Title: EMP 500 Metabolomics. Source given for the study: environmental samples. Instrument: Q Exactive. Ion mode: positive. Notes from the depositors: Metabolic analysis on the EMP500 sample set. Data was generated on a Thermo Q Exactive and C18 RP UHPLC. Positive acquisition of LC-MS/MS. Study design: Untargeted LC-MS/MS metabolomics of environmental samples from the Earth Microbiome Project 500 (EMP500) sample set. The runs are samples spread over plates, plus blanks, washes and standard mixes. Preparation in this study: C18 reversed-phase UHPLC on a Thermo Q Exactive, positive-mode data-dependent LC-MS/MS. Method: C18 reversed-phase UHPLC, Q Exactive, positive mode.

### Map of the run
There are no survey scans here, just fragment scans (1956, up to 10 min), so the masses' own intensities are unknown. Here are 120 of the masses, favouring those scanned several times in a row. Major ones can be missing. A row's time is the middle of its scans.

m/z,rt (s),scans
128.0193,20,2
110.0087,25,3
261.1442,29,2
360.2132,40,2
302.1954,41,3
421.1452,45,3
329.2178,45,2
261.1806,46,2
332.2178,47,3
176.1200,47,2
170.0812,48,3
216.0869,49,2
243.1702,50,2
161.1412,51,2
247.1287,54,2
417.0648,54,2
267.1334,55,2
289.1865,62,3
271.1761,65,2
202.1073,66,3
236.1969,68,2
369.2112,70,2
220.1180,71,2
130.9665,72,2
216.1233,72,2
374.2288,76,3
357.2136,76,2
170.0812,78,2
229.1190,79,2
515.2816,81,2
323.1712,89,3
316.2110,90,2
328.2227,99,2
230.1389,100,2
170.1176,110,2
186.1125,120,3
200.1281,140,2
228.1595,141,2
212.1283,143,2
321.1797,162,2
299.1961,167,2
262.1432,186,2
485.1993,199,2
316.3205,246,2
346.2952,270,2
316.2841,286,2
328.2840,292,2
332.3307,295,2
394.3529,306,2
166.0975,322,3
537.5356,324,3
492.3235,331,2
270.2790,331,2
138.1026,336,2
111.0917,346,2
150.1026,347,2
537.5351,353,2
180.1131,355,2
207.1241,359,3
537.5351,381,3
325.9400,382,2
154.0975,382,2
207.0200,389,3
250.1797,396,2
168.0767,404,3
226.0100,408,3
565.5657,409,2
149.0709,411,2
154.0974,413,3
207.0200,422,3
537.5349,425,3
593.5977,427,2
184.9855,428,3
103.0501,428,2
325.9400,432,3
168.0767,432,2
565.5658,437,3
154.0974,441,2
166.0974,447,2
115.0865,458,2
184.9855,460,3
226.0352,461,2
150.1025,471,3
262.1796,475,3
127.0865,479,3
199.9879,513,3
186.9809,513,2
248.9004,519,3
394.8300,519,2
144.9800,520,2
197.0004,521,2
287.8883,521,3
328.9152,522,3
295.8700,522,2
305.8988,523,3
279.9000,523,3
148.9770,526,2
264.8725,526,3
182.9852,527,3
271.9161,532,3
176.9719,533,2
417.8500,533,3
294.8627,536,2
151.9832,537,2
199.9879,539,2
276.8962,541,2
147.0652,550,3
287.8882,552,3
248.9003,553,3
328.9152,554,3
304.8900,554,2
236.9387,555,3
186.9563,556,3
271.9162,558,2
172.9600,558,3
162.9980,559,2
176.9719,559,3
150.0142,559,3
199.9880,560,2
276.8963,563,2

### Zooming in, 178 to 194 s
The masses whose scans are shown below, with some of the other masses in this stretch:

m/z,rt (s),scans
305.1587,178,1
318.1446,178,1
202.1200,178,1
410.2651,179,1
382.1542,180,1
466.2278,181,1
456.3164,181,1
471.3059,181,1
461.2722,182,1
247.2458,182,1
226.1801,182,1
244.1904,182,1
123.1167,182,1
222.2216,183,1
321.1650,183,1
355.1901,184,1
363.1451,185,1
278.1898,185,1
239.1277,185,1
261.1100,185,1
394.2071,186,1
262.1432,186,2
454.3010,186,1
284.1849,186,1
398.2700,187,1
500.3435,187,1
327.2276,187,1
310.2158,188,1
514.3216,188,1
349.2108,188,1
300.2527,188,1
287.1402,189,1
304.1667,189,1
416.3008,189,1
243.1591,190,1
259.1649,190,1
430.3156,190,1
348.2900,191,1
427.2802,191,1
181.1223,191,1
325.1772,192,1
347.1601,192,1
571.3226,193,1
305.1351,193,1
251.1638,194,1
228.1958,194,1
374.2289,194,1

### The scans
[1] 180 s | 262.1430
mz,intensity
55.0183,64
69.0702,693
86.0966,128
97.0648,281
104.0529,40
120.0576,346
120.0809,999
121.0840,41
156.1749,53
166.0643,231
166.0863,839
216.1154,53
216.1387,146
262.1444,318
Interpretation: Likely formula C15H19NO3 ([M+H]+, ion C15H20NO3+).
Peak formulas, by exact mass: m/z 55.0183 C3H3O+; m/z 69.0702 C5H9+; m/z 86.0966 C5H12N+; m/z 97.0648 C6H9O+; m/z 120.0576 C8H8O+•; m/z 120.0809 C8H10N+; m/z 166.0643 C12H8N+; m/z 166.0863 C9H12NO2+ (C6H8O lost); m/z 216.1387 C14H18NO+ (CH2O2 lost); m/z 262.1444 precursor

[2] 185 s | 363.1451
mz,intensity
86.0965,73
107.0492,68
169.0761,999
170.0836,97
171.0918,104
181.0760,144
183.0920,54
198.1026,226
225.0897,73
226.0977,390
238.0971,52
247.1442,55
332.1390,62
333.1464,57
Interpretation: The ion is C20H19N4O3+.
Peak formulas, by exact mass: m/z 107.0492 C7H7O+; m/z 169.0761 C11H9N2+; m/z 171.0918 C11H11N2+; m/z 181.0760 C12H9N2+; m/z 183.0920 C12H11N2+; m/z 198.1026 C12H12N3+; m/z 226.0977 C13H12N3O+; m/z 238.0971 C14H12N3O+

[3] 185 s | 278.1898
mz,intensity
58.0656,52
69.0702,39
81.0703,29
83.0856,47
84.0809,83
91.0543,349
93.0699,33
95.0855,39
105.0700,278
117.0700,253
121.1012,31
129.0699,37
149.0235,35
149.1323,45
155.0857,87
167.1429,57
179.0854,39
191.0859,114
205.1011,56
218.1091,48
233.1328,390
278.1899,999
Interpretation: Level 2: Amitriptyline | C20H23N | [M+H]+ | c1ccc2c(c1)CCc1ccccc1C2=CCCN(C)C Isomers are not excluded. Belongs to Dibenzocycloheptenes.
Peak formulas, by exact mass: m/z 58.0656 C3H8N+ dimethyliminium; m/z 84.0809 C5H10N+; m/z 91.0543 C7H7+ benzyl/tropylium; m/z 105.0700 C8H9+; m/z 117.0700 C9H9+; m/z 129.0699 C10H9+; m/z 155.0857 C12H11+; m/z 179.0854 C14H11+ (C6H13N lost); m/z 191.0859 C15H11+ (C5H13N lost); m/z 205.1011 C16H13+ from *C=C1c2ccccc2CCc2ccccc21; m/z 218.1091 C17H14+•; m/z 233.1328 C18H17+ (C2H7N lost); m/z 278.1899 precursor

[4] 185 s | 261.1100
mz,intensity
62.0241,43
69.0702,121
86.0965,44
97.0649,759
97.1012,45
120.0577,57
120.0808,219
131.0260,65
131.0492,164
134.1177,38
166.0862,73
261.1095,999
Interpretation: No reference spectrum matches. Formula: undetermined. Low-mass fragments fit 134.1177 C6H16NO2+, 120.0808 C8H10N+, 97.1012 C7H13+, 97.0649 C6H9O+, 86.0965 C5H12N+, 69.0702 C5H9+.

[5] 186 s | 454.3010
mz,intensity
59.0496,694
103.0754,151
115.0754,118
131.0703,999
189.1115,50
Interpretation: Tentative composition C21H44NO9+.
Peak formulas, by exact mass: m/z 59.0496 C3H7O+; m/z 103.0754 C5H11O2+; m/z 115.0754 C6H11O2+; m/z 131.0703 C6H11O3+; m/z 189.1115 C9H17O4+

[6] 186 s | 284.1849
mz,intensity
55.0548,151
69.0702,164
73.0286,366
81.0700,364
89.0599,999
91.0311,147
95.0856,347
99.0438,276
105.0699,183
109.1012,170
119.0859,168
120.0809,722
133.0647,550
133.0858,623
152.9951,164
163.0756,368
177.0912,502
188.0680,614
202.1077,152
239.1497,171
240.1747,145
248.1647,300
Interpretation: Tentative composition C15H26NO4+.
Peak formulas, by exact mass: m/z 55.0548 C4H7+; m/z 69.0702 C5H9+; m/z 73.0286 C3H5O2+; m/z 81.0700 C6H9+; m/z 95.0856 C7H11+; m/z 99.0438 C5H7O2+; m/z 105.0699 C8H9+; m/z 109.1012 C8H13+; m/z 119.0859 C9H11+; m/z 133.0647 C9H9O+; m/z 202.1077 C9H16NO4+ (C6H10 lost); m/z 248.1647 C15H22NO2+ (2 H2O lost)

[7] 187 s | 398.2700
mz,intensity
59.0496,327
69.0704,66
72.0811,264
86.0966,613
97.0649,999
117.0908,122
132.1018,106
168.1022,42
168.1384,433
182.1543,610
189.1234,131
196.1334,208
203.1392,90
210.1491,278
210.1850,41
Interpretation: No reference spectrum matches. Candidate ion formulas, none certain: C25H36NO3+, score 0.54. The first would be C25H35NO3 as [M+H]+. If C25H36NO3+: fragment formulas: 210.1850 C13H24NO+, 210.1491 C12H20NO2+, 196.1334 C11H18NO2+, 182.1543 C11H20NO+, 168.1384 C10H18NO+, 168.1022 C9H14NO2+, 132.1018 C6H14NO2+, 117.0908 C6H13O2+, 97.0649 C6H9O+, 86.0966 C5H12N+, 72.0811 C4H10N+, 69.0704 C5H9+, 59.0496 C3H7O+.

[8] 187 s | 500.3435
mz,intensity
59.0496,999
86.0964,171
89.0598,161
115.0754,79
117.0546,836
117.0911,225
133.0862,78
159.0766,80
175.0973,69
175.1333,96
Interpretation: Likely formula C23H46O10 ([M+NH4]+, ion C23H50NO10+).
Ranked candidates for C23H46O10 [M+NH4]+: CC(O)COC(C)COC(C)COC(C)COC(C)COC(C)COC(C)COCC(=O)O (in silico): 14%; CC(CO)OCC(C)OCC(C)OCC(C)OCC(C)OCC(C)OCC(C)OCC(=O)O (in silico): 4%; something else: 82%
Peak formulas, by exact mass: m/z 59.0496 C3H7O+; m/z 89.0598 C4H9O2+; m/z 115.0754 C6H11O2+; m/z 117.0546 C5H9O3+; m/z 117.0911 C6H13O2+; m/z 133.0862 C6H13O3+; m/z 175.0973 C8H15O4+; m/z 175.1333 C9H19O3+

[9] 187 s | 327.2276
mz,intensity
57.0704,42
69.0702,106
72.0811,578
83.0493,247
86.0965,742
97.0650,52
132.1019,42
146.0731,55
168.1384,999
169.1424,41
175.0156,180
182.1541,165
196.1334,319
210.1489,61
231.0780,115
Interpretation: Likely formula C17H30N2O4 ([M+H]+, ion C17H31N2O4+). Likely class: Carboxylic acids and derivatives.
Peak formulas, by exact mass: m/z 57.0704 C4H9+; m/z 69.0702 C5H9+; m/z 72.0811 C4H10N+; m/z 83.0493 C5H7O+; m/z 86.0965 C5H12N+; m/z 97.0650 C6H9O+; m/z 132.1019 C6H14NO2+; m/z 168.1384 C10H18NO+; m/z 182.1541 C11H20NO+; m/z 196.1334 C11H18NO2+; m/z 210.1489 C12H20NO2+

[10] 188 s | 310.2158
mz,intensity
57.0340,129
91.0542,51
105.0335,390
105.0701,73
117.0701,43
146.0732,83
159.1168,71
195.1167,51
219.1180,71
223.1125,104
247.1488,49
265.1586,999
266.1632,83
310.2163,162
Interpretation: The ion is C21H28NO+. Likely class: Benzene and substituted derivatives.
Peak formulas, by exact mass: m/z 57.0340 C3H5O+; m/z 91.0542 C7H7+; m/z 105.0335 C7H5O+; m/z 105.0701 C8H9+; m/z 117.0701 C9H9+; m/z 159.1168 C12H15+; m/z 195.1167 C15H15+; m/z 223.1125 C16H15O+ (C5H13N lost); m/z 247.1488 C19H19+; m/z 265.1586 C19H21O+ (C2H7N lost); m/z 310.2163 precursor

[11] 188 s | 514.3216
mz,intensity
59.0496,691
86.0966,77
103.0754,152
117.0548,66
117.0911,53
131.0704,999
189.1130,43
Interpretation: Likely formula C23H44O11 ([M+NH4]+, ion C23H48NO11+).
Peak formulas, by exact mass: m/z 59.0496 C3H7O+; m/z 103.0754 C5H11O2+; m/z 117.0548 C5H9O3+; m/z 117.0911 C6H13O2+; m/z 131.0704 C6H11O3+; m/z 189.1130 C9H17O4+

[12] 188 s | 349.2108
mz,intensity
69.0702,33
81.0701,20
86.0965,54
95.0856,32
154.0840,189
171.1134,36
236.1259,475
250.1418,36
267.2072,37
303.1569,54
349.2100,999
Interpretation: Appears at about the same time as scan 9, and together they fit one molecule, C17H30N2O4, as [M+H]+ there and [M+Na]+ here. The ion is then C17H30N2NaO4+.
Peak formulas, by exact mass: m/z 69.0702 C5H9+; m/z 81.0701 C6H9+; m/z 86.0965 C5H12N+; m/z 95.0856 C7H11+; m/z 154.0840 C6H13NNaO2+; m/z 171.1134 C8H15N2O2+; m/z 236.1259 C11H19NNaO3+; m/z 250.1418 C12H21NNaO3+ (C5H9NO lost); m/z 267.2072 C15H27N2O2+ (C2H3NaO2 lost); m/z 303.1569 C16H24NaO4+ (CH6N2 lost); m/z 349.2100 precursor

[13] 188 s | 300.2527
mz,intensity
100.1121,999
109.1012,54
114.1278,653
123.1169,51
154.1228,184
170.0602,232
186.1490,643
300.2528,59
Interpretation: The ion is C17H34NO3+.
Peak formulas, by exact mass: m/z 100.1121 C6H14N+; m/z 109.1012 C8H13+; m/z 114.1278 C7H16N+; m/z 123.1169 C9H15+; m/z 154.1228 C9H16NO+; m/z 186.1490 C10H20NO2+; m/z 300.2528 precursor

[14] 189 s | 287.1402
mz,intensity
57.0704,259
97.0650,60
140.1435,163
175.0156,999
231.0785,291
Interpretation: Likely formula C14H23O4P ([M+H]+, ion C14H24O4P+).
Peak formulas, by exact mass: m/z 57.0704 C4H9+; m/z 97.0650 C6H9O+; m/z 175.0156 C6H8O4P+; m/z 231.0785 C10H16O4P+ (C4H8 lost)

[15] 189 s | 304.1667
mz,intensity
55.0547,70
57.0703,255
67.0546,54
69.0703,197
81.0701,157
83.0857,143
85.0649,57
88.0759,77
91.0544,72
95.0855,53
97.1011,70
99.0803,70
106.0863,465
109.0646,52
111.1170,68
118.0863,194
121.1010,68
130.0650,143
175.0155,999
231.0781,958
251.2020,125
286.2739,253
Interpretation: Comes out with scan 14, and the two masses fit one molecule, C14H23O4P, as [M+H]+ there and [M+NH4]+ here. That would make the ion C14H27NO4P+.
Ranked candidates for C14H23O4P [M+NH4]+: dibutyl phenyl phosphate, CCCCOP(=O)(OCCCC)Oc1ccccc1: 9%; (2,4-ditert-butylphenyl) dihydrogen phosphate, CC(C)(C)c1ccc(OP(=O)(O)O)c(C(C)(C)C)c1: 8%; (3,5-ditert-butylphenyl) dihydrogen phosphate, CC(C)(C)c1cc(OP(=O)(O)O)cc(C(C)(C)C)c1: 5%; something else: 78%
Peak formulas, by exact mass: m/z 55.0547 C4H7+; m/z 57.0703 C4H9+; m/z 67.0546 C5H7+; m/z 69.0703 C5H9+; m/z 81.0701 C6H9+; m/z 83.0857 C6H11+; m/z 85.0649 C5H9O+; m/z 91.0544 C7H7+; m/z 95.0855 C7H11+; m/z 97.1011 C7H13+; m/z 99.0803 C6H11O+; m/z 109.0646 C7H9O+; m/z 111.1170 C8H15+; m/z 121.1010 C9H13+; m/z 175.0155 C6H8O4P+; m/z 231.0781 C10H16O4P+ (C4H11N lost)

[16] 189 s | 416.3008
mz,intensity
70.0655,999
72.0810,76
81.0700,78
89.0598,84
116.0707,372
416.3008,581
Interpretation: The ion is C22H42NO6+.
Peak formulas, by exact mass: m/z 70.0655 C4H8N+; m/z 72.0810 C4H10N+; m/z 81.0700 C6H9+; m/z 116.0707 C5H10NO2+; m/z 416.3008 precursor

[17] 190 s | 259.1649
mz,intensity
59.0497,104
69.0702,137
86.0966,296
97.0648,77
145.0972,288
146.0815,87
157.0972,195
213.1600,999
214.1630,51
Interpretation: [M+H]+ of C12H22N2O4; a weak lead is CC(C)CC(=NO)C(=O)NC(CC(C)C)C(=O)O or something close to it. Likely class: Carboxylic acids and derivatives.
Peak formulas, by exact mass: m/z 59.0497 C3H7O+; m/z 69.0702 C5H9+; m/z 86.0966 C5H12N+; m/z 97.0648 C6H9O+; m/z 145.0972 C6H13N2O2+; m/z 146.0815 C6H12NO3+; m/z 157.0972 C7H13N2O2+; m/z 213.1600 C11H21N2O2+ (CH2O2 lost)

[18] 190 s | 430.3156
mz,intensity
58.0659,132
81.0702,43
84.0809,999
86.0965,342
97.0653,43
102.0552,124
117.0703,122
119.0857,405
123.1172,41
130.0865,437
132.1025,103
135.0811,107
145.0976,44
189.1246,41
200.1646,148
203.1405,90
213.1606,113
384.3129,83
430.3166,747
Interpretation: Likely formula C23H43NO6 ([M+H]+, ion C23H44NO6+). Likely class: Fatty Acyls. A better scan would help confirm this.
Peak formulas, by exact mass: m/z 58.0659 C3H8N+; m/z 81.0702 C6H9+; m/z 84.0809 C5H10N+; m/z 86.0965 C5H12N+; m/z 97.0653 C6H9O+; m/z 102.0552 C4H8NO2+; m/z 117.0703 C9H9+; m/z 119.0857 C9H11+; m/z 123.1172 C9H15+; m/z 130.0865 C6H12NO2+; m/z 132.1025 C6H14NO2+; m/z 135.0811 C9H11O+; m/z 200.1646 C11H22NO2+; m/z 384.3129 C22H42NO4+ (CH2O2 lost); m/z 430.3166 precursor

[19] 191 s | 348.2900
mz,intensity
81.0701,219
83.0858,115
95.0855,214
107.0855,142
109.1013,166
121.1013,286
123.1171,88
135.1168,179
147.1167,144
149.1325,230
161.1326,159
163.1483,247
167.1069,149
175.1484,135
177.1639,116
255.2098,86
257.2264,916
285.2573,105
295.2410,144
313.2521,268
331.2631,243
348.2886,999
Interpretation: The ion is C22H38NO2+. Likely class: Steroids and steroid derivatives.
Peak formulas, by exact mass: m/z 81.0701 C6H9+; m/z 83.0858 C6H11+; m/z 95.0855 C7H11+; m/z 107.0855 C8H11+; m/z 109.1013 C8H13+; m/z 121.1013 C9H13+; m/z 123.1171 C9H15+; m/z 135.1168 C10H15+; m/z 147.1167 C11H15+; m/z 149.1325 C11H17+; m/z 161.1326 C12H17+; m/z 163.1483 C12H19+; m/z 167.1069 C10H15O2+; m/z 175.1484 C13H19+; m/z 177.1639 C13H21+; m/z 255.2098 C19H27+; m/z 257.2264 C19H29+ (C3H9NO2 lost); m/z 285.2573 C21H33+ (CH5NO2 lost); m/z 295.2410 C22H31+ (2 H2O + NH3 lost); m/z 313.2521 C22H33O+ (H2O + NH3 lost); m/z 331.2631 C22H35O2+ (NH3 lost); m/z 348.2886 precursor

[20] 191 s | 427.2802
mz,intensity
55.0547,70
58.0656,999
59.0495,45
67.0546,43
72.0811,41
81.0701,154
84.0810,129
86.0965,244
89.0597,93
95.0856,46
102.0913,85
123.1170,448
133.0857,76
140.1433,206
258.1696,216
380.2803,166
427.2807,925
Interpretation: Likely formula C22H38N2O6 ([M+H]+, ion C22H39N2O6+).
Peak formulas, by exact mass: m/z 55.0547 C4H7+; m/z 58.0656 C3H8N+; m/z 59.0495 C3H7O+; m/z 67.0546 C5H7+; m/z 72.0811 C4H10N+; m/z 81.0701 C6H9+; m/z 84.0810 C5H10N+; m/z 86.0965 C5H12N+; m/z 95.0856 C7H11+; m/z 102.0913 C5H12NO+; m/z 123.1170 C9H15+; m/z 140.1433 C9H18N+; m/z 258.1696 C13H24NO4+; m/z 427.2807 precursor

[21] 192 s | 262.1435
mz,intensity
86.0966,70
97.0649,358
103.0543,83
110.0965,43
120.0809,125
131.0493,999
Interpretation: Likely formula C15H19NO3 ([M+H]+, ion C15H20NO3+). Likely class: Carboxylic acids and derivatives.
Ranked candidates for C15H19NO3 [M+H]+: 4-methyl-2-[[(E)-3-phenylprop-2-enoyl]amino]pentanoic acid, CC(C)CC(NC(=O)C=Cc1ccccc1)C(=O)O: 8%; 2-(hex-2-enoylamino)-3-phenylpropanoic acid, CCCC=CC(=O)NC(Cc1ccccc1)C(=O)O (in silico): 7%; 3-methyl-2-[[(E)-3-phenylprop-2-enoyl]amino]pentanoic acid, CCC(C)C(NC(=O)C=Cc1ccccc1)C(=O)O (in silico): 3%; something else: 82%
Peak formulas, by exact mass: m/z 86.0966 C5H12N+; m/z 97.0649 C6H9O+; m/z 103.0543 C8H7+; m/z 110.0965 C7H12N+; m/z 120.0809 C8H10N+; m/z 131.0493 C9H7O+

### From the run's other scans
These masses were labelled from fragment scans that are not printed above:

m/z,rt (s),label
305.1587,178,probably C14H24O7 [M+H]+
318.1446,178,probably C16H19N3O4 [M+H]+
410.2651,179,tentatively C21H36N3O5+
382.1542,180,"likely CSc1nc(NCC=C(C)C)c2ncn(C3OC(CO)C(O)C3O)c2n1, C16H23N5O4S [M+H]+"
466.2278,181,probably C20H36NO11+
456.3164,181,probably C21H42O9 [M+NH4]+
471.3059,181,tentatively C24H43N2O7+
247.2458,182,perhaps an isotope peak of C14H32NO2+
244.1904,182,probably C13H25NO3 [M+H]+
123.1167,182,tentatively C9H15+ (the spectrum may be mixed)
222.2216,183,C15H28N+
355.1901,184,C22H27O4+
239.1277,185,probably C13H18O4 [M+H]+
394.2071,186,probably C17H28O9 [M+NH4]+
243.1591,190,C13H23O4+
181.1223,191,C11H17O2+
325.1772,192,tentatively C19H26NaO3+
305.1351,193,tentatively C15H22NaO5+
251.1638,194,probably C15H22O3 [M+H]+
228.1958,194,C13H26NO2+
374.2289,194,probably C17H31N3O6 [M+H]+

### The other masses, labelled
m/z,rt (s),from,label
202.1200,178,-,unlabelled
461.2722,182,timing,probably [M+Na]+ of the molecule that gives 456.3164 (C21H42O9)
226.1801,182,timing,probably [M+H-H2O]+ of the molecule that gives 244.1904 (C13H25NO3)
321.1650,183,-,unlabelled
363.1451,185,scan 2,C20H19N4O3+
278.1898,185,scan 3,"putatively Amitriptyline, C20H23N [M+H]+"
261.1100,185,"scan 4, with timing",probably [M+Na]+ of the molecule that gives 239.1277 (C13H18O4)
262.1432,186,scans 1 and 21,probably C15H19NO3 [M+H]+
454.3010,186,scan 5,tentatively C21H44NO9+
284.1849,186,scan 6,tentatively C15H26NO4+
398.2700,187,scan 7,unlabelled
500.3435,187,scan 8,probably C23H46O10 [M+NH4]+
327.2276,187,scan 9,probably C17H30N2O4 [M+H]+
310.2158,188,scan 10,C21H28NO+
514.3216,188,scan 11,probably C23H44O11 [M+NH4]+
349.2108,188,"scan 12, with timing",probably [M+Na]+ of the molecule that gives 327.2276 (C17H30N2O4)
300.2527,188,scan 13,C17H34NO3+
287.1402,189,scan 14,probably C14H23O4P [M+H]+
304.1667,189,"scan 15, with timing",probably [M+NH4]+ of the molecule that gives 287.1402 (C14H23O4P)
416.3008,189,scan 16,C22H42NO6+
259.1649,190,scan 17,"tentatively CC(C)CC(=NO)C(=O)NC(CC(C)C)C(=O)O or an isomer, C12H22N2O4 [M+H]+"
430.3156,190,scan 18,probably C23H43NO6 [M+H]+
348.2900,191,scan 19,C22H38NO2+
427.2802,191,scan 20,probably C22H38N2O6 [M+H]+
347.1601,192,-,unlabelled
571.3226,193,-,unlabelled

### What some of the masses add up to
- At 181 s, 2 masses probably come from one molecule, C21H42O9: 456.3164 [M+NH4]+ and 461.2722 [M+Na]+.
- At 182 s, 2 masses probably come from one molecule, C13H25NO3: 244.1904 [M+H]+ and 226.1801 [M+H-H2O]+.
- At 185 s, 2 masses probably come from one molecule, C13H18O4: 239.1277 [M+H]+ and 261.1100 [M+Na]+.
- At 187 s, 2 masses probably come from one molecule, C17H30N2O4: 327.2276 [M+H]+ and 349.2108 [M+Na]+.
- At 189 s, 2 masses probably come from one molecule, C14H23O4P: 287.1402 [M+H]+ and 304.1667 [M+NH4]+.